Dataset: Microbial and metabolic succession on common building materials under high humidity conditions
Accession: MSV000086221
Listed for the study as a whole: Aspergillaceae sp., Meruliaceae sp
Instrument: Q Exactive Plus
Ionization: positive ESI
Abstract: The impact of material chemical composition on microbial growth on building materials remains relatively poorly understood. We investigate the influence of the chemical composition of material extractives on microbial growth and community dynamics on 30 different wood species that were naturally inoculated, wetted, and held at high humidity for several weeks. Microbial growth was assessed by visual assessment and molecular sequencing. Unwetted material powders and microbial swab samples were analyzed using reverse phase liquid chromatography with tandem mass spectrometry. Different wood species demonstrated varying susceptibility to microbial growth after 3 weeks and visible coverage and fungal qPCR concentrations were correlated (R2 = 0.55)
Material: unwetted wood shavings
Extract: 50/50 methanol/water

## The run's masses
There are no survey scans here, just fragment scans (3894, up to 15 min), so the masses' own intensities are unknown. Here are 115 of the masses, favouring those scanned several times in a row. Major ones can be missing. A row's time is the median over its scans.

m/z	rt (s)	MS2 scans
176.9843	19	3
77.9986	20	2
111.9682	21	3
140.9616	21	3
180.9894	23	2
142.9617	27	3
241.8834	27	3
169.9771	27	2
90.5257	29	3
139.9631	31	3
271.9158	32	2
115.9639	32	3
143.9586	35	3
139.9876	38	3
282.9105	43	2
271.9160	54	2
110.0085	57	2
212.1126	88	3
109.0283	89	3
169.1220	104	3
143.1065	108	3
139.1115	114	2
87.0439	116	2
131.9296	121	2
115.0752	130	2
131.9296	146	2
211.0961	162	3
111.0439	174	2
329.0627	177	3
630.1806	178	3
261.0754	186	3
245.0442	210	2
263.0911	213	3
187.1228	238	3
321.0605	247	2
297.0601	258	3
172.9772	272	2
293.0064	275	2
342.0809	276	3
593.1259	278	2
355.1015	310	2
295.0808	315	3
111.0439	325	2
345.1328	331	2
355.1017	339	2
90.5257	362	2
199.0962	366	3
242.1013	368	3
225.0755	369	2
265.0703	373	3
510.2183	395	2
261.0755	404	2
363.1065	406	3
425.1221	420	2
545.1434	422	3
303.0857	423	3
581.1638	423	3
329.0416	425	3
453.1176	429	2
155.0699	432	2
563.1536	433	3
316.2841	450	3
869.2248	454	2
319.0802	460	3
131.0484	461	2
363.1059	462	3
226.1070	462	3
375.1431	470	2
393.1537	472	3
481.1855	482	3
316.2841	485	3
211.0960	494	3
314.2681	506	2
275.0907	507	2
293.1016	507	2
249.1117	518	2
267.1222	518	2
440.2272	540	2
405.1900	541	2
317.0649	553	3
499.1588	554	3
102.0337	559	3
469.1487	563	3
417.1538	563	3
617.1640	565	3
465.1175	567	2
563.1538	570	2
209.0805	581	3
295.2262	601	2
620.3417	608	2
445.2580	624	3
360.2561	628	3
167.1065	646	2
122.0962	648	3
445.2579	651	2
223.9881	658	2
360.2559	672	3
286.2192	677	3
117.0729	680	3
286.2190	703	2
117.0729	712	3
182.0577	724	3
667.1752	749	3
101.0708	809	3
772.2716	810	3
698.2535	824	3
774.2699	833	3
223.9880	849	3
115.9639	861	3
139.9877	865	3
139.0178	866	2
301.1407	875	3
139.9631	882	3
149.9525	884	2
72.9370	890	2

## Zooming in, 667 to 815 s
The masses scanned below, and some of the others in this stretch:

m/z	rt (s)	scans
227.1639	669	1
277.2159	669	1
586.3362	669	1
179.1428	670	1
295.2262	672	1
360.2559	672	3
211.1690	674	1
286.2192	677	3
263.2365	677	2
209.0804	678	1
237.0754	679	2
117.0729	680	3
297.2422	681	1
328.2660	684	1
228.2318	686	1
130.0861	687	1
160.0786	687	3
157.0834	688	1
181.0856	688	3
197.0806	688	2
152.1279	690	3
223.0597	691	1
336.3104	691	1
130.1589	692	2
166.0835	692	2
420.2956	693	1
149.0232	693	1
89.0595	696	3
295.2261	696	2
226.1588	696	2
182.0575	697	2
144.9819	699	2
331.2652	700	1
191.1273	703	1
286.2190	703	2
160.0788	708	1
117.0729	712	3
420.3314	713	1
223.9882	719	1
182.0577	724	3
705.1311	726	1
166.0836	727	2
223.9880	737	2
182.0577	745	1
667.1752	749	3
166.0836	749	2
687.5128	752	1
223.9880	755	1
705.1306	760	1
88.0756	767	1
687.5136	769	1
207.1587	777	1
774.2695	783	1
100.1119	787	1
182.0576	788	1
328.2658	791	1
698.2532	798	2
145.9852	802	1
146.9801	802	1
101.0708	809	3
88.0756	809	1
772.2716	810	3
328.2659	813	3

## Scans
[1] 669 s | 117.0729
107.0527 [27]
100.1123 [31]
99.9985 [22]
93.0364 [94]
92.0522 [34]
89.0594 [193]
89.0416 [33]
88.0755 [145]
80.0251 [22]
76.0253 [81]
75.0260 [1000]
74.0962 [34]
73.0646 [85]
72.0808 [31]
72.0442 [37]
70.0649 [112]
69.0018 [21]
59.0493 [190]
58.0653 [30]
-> Mass differences fit C3H6 to 75.0260.

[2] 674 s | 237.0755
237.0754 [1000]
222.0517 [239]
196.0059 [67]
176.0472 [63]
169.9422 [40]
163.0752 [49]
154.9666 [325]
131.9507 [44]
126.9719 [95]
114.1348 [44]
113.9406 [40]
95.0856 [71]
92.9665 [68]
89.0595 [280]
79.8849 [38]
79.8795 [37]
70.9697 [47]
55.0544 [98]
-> Ion formula C12H13O5+; adduct and structure open. A better scan would help confirm this.

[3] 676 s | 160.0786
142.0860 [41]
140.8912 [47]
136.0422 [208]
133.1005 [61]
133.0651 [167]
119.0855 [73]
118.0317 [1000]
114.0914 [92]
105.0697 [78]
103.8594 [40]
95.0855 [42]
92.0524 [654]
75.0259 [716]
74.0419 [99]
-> Best ion formula, uncertain: C7H14NOS+. (p = 0.57).
Annotated peaks:
- 118.0317 C4H8NOS+ (loss of C3H6)
- 114.0914 C6H12NO+ (loss of CH2S)
- 95.0855 C7H11+ (loss of H3NOS)
- 92.0524 C3H10NS+ (loss of C4H4O)
- 75.0259 C3H7S+ (loss of C4H7NO)

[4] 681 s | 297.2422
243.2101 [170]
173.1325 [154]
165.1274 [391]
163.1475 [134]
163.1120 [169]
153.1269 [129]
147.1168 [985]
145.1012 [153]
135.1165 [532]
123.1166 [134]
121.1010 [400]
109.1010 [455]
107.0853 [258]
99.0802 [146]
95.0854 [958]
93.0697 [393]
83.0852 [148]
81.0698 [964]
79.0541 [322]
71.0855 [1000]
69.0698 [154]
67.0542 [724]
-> Ion formula C18H33O3+; adduct and structure open. (p = 1.00).
Annotated peaks:
- 243.2101 C18H27+ (loss of 3 H2O)
- 165.1274 C11H17O+ (loss of C7H16O2)
- 163.1475 C12H19+ (loss of C6H14O3)
- 163.1120 C11H15O+
- 153.1269 C10H17O+ (loss of C8H16O2)
- 147.1168 C11H15+
- 145.1012 C11H13+
- 135.1165 C10H15+ (loss of C8H18O3)
- 123.1166 C9H15+ (loss of C9H18O3)
- 121.1010 C9H13+ (loss of C9H20O3)
- 109.1010 C8H13+ (loss of C10H20O3)
- 107.0853 C8H11+ (loss of C10H22O3)
- 99.0802 C6H11O+ (loss of C12H22O2)
- 95.0854 C7H11+
- 93.0697 C7H9+
- 83.0852 C6H11+
- 81.0698 C6H9+
- 79.0541 C6H7+
- 71.0855 C5H11+
- 69.0698 C5H9+
- 67.0542 C5H7+

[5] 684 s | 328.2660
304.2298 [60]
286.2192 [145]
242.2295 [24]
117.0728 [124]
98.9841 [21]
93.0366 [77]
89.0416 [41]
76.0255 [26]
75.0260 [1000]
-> Mass differences fit C3H6 to 286.2192. Candidate ion formulas, none certain: C19H38NOS+, score 0.57. Top candidate: [M+H]+ of C19H37NOS. If C19H38NOS+: fragments: 286.2192 C16H32NOS+, 117.0728 C6H13S+, 93.0366 C3H9OS+, 89.0416 C4H9S+, 75.0260 C3H7S+.

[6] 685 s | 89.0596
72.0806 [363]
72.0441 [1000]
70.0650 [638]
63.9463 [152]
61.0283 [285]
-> Mass differences fit C2H4 to 61.0283. Small ions: 61.0283 C2H5O2+.

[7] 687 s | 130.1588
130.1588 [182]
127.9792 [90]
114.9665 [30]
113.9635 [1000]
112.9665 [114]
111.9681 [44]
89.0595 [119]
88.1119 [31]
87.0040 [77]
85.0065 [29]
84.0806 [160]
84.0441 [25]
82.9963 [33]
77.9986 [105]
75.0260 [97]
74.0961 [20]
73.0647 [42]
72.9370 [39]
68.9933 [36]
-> Best ion formula, uncertain: C8H20N+. Possibly formed in the source. Some main peaks are unassigned, so the spectrum may be mixed.

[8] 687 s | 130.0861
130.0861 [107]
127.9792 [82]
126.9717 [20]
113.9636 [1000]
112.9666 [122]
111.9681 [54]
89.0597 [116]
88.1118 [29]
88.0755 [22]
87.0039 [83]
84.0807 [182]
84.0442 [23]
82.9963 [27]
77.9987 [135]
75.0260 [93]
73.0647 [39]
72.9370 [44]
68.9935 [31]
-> Likely formula C6H11NO2 ([M+H]+, ion C6H12NO2+). Some main peaks are unassigned, so the spectrum may be mixed.

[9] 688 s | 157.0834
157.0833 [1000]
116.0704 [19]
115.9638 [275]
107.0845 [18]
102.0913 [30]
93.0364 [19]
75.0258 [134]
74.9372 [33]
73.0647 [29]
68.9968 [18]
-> Ion formula C6H14NaO3+; adduct and structure open. Another ion of the same compound would help confirm this.

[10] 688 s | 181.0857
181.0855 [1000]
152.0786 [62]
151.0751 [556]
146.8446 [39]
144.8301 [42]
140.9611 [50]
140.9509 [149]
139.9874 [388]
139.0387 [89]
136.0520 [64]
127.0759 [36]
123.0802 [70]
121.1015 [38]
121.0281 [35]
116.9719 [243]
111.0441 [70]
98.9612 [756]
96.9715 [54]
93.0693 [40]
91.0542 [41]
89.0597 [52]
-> Best ion formula, uncertain: C10H13O3+.

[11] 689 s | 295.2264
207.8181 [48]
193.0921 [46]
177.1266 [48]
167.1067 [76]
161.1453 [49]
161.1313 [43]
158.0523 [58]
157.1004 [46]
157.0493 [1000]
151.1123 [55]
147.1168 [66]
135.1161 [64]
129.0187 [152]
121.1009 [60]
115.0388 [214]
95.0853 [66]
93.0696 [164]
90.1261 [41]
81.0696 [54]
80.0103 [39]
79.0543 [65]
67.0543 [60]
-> Ion formula C18H31O3+; adduct and structure open. Some main peaks are unassigned, so the spectrum may be mixed.

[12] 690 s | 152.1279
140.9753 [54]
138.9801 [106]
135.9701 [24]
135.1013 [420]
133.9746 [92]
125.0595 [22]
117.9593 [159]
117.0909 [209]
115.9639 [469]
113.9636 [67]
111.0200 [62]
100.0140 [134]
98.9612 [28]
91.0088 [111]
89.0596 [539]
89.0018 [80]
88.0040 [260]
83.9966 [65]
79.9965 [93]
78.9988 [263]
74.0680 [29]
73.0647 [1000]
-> Tentatively 2-(2-Ethoxyethoxy)ethanol, CCOCCOCCO (C6H14O3, [M+NH4]+). (p = 0.67). Class: Organooxygen compounds.
Structure candidates for C6H14O3 [M+NH4]+, most likely first:
- 2-(2-Ethoxyethoxy)ethanol, CCOCCOCCO (67%)
- none of these (33%)
Annotated peaks:
- 135.1013 C6H15O3+ (loss of NH3)
- 117.0909 C6H13O2+ (loss of H2O + NH3)
- 89.0596 C4H9O2+
- 73.0647 C4H9O+

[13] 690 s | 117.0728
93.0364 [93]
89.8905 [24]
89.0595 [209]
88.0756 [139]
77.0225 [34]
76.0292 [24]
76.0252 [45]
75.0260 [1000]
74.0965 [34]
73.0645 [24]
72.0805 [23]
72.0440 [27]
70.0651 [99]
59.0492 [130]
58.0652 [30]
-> Likely formula C6H12S ([M+H]+, ion C6H13S+). A better scan would help confirm this. (p = 0.84).
Annotated peaks:
- 75.0260 C3H7S+ (loss of C3H6)

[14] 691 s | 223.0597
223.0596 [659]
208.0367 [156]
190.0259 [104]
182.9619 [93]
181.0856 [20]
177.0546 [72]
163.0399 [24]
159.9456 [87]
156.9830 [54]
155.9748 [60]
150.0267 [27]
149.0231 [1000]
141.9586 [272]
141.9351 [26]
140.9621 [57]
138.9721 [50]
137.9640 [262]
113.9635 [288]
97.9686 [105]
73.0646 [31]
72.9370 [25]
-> Likely formula C11H10O5 ([M+H]+, ion C11H11O5+). (p = 0.77).
Structure candidates for C11H10O5 [M+H]+, most likely first:
- ethyl 2-(1,3-benzodioxol-5-yl)-2-oxoacetate, CCOC(=O)C(=O)c1ccc2c(c1)OCO2 (4%)
- 2-(2-oxopropoxycarbonyl)benzoic acid, CC(=O)COC(=O)c1ccccc1C(=O)O (4%)
- 2-(oxiran-2-ylmethoxycarbonyl)benzoic acid, O=C(O)c1ccccc1C(=O)OCC1CO1 (4%)
- none of these (88%)
Annotated peaks:
- 223.0596 precursor
- 208.0367 C10H8O5+•
- 190.0259 C10H6O4+•
- 177.0546 C10H9O3+ (loss of CH2O2)
- 149.0231 C8H5O3+ (loss of C3H6O2)

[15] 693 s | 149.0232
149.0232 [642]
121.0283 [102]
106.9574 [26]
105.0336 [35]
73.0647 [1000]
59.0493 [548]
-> Ion formula C8H5O3+; adduct and structure open. A better scan would help confirm this. Some main peaks are unassigned, so the spectrum may be mixed.

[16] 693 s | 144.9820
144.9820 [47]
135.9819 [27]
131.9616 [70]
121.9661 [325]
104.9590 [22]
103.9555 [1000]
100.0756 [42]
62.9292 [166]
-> Likely inorganic or metal-containing ion. (p = 0.80)

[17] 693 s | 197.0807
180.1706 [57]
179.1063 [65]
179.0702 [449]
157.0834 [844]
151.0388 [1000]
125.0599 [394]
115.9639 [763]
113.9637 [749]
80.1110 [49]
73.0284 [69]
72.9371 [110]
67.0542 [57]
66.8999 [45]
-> Likely formula C10H12O4 ([M+H]+, ion C10H13O4+). Some main peaks are unassigned, so the spectrum may be mixed.

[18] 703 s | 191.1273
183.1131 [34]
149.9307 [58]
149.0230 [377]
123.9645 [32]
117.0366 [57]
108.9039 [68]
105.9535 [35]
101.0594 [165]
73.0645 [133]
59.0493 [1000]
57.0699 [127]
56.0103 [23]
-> Likely formula C9H18O4 ([M+H]+, ion C9H19O4+). (p = 0.92).
Annotated peaks:
- 101.0594 C5H9O2+ (loss of C4H10O2)
- 73.0645 C4H9O+ (loss of C5H10O3)
- 59.0493 C3H7O+ (loss of C6H12O3)
- 57.0699 C4H9+ (loss of C5H10O4)

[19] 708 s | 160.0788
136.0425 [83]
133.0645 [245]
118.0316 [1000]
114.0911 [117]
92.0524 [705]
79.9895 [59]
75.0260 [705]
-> Best ion formula, uncertain: C7H14NOS+. (p = 0.57).
Annotated peaks:
- 118.0316 C4H8NOS+ (loss of C3H6)
- 114.0911 C6H12NO+ (loss of CH2S)
- 92.0524 C3H10NS+ (loss of C4H4O)
- 75.0260 C3H7S+ (loss of C4H7NO)

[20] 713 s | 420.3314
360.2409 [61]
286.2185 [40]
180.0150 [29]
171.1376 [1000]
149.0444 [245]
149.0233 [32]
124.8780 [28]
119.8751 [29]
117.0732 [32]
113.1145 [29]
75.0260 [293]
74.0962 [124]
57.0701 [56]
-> Likely formula C22H42O6 ([M+NH4]+, ion C22H46NO6+). (p = 0.93).
Structure candidates for C22H42O6 [M+NH4]+, most likely first:
- Triethylene glycol bis(2-ethylhexanoate), CCCCC(CC)C(=O)OCCOCCOCCOC(=O)C(CC)CCCC (22%)
- 2-[2-(2-octanoyloxyethoxy)ethoxy]ethyl octanoate, CCCCCCCC(=O)OCCOCCOCCOC(=O)CCCCCCC (4%)
- none of these (74%)
Annotated peaks:
- 171.1376 C10H19O2+
- 149.0444 C5H9O5+
- 57.0701 C4H9+

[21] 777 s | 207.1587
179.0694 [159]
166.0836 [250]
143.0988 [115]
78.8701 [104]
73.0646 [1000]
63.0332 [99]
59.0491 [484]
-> Ion formula C10H23O4+; adduct and structure open. (p = 0.99). Class: Organooxygen compounds.
Structure candidates for C10H22O4 [M+H]+, most likely first:
- COCC(C)OCC(C)OCC(C)O (20%)
- 1-[3-(3-methoxypropoxy)propoxy]propan-1-ol, CCC(O)OCCCOCCCOC (3%)
- OCCCCOCCCOCCCO (in silico) (3%)
- none of these (74%)
Annotated peaks:
- 73.0646 C4H9O+ (loss of C6H14O3)
- 59.0491 C3H7O+ (loss of C7H16O3)

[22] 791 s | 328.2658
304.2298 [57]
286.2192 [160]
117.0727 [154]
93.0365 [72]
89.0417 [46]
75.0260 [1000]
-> Formula only (level 4): C19H37NOS, [M+H]+.
Annotated peaks:
- 286.2192 C16H32NOS+ (loss of C3H6)
- 117.0727 C6H13S+
- 93.0365 C3H9OS+
- 89.0417 C4H9S+
- 75.0260 C3H7S+

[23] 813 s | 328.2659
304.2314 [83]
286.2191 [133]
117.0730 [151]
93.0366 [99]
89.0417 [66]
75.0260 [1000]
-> Formula only (level 4): C19H37NOS, [M+H]+.
Annotated peaks:
- 286.2191 C16H32NOS+ (loss of C3H6)
- 117.0730 C6H13S+
- 93.0366 C3H9OS+
- 89.0417 C4H9S+
- 75.0260 C3H7S+

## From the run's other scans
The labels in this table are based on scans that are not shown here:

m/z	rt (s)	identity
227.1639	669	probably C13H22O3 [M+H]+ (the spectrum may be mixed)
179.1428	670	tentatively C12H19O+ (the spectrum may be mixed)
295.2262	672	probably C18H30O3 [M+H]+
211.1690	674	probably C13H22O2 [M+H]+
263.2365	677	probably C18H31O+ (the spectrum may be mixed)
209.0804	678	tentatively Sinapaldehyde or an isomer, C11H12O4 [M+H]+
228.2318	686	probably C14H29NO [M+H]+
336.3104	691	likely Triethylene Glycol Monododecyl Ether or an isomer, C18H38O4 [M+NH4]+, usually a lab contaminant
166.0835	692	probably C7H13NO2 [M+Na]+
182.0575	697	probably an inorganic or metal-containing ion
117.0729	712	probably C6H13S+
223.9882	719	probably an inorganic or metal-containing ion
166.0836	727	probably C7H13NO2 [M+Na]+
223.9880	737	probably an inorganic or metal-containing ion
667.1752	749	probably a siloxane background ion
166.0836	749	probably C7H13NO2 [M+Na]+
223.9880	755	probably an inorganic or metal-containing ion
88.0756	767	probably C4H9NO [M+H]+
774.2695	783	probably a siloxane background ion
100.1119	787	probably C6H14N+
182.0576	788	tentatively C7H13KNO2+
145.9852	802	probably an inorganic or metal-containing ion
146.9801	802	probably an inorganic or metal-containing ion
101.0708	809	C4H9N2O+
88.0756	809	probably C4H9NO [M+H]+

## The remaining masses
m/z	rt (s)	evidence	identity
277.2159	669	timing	probably [M+H-H2O]+ of the molecule that gives 295.2262 (C18H30O3)
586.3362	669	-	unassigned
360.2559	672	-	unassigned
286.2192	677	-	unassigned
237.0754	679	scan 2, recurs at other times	probably C12H13O5+ (perhaps background, or a peak's tail)
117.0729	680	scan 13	probably C6H12S [M+H]+
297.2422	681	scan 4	C18H33O3+
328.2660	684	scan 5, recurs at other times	unassigned (perhaps background, or a peak's tail)
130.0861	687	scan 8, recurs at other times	probably C6H11NO2 [M+H]+ (the spectrum may be mixed) (perhaps background, or a peak's tail)
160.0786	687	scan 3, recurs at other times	tentatively C7H14NOS+ (perhaps background, or a peak's tail)
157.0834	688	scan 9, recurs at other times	probably C6H14NaO3+ (perhaps background, or a peak's tail)
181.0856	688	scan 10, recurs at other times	tentatively C10H13O3+ (perhaps background, or a peak's tail)
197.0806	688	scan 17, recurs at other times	probably C10H12O4 [M+H]+ (the spectrum may be mixed) (perhaps background, or a peak's tail)
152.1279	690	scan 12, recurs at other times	tentatively 2-(2-Ethoxyethoxy)ethanol, C6H14O3 [M+NH4]+, usually a lab contaminant (perhaps background, or a peak's tail)
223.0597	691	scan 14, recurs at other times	probably C11H10O5 [M+H]+ (perhaps background, or a peak's tail)
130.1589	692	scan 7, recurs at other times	tentatively C8H20N+ (the spectrum may be mixed) (perhaps background, or a peak's tail)
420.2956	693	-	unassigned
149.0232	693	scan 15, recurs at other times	probably C8H5O3+ (the spectrum may be mixed) (perhaps background, or a peak's tail)
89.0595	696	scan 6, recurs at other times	unassigned (perhaps background, or a peak's tail)
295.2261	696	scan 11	probably C18H31O3+ (the spectrum may be mixed)
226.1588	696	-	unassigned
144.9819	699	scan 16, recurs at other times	probably an inorganic or metal-containing ion (perhaps background, or a peak's tail)
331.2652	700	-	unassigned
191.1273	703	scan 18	probably C9H18O4 [M+H]+
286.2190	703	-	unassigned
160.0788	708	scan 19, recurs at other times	tentatively C7H14NOS+ (perhaps background, or a peak's tail)
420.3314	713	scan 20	probably C22H42O6 [M+NH4]+
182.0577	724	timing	probably [M+K]+ of the molecule that gives 166.0836 (C7H13NO2)
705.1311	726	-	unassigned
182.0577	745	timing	probably [M+K]+ of the molecule that gives 166.0836 (C7H13NO2)
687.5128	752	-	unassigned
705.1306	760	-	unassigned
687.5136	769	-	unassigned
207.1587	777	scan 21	C10H23O4+
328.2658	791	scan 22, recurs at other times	probably C19H37NOS [M+H]+ (perhaps background, or a peak's tail)
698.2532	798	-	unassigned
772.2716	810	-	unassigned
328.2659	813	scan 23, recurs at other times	probably C19H37NOS [M+H]+ (perhaps background, or a peak's tail)

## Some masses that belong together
- At 672 s, 2 masses probably come from one molecule, C18H30O3: 295.2262 [M+H]+ and 277.2159 [M+H-H2O]+.
- At 727 s, 2 masses probably come from one molecule, C7H13NO2: 166.0836 [M+Na]+ and 182.0577 [M+K]+.
- At 749 s, 2 masses probably come from one molecule, C7H13NO2: 166.0836 [M+Na]+ and 182.0577 [M+K]+.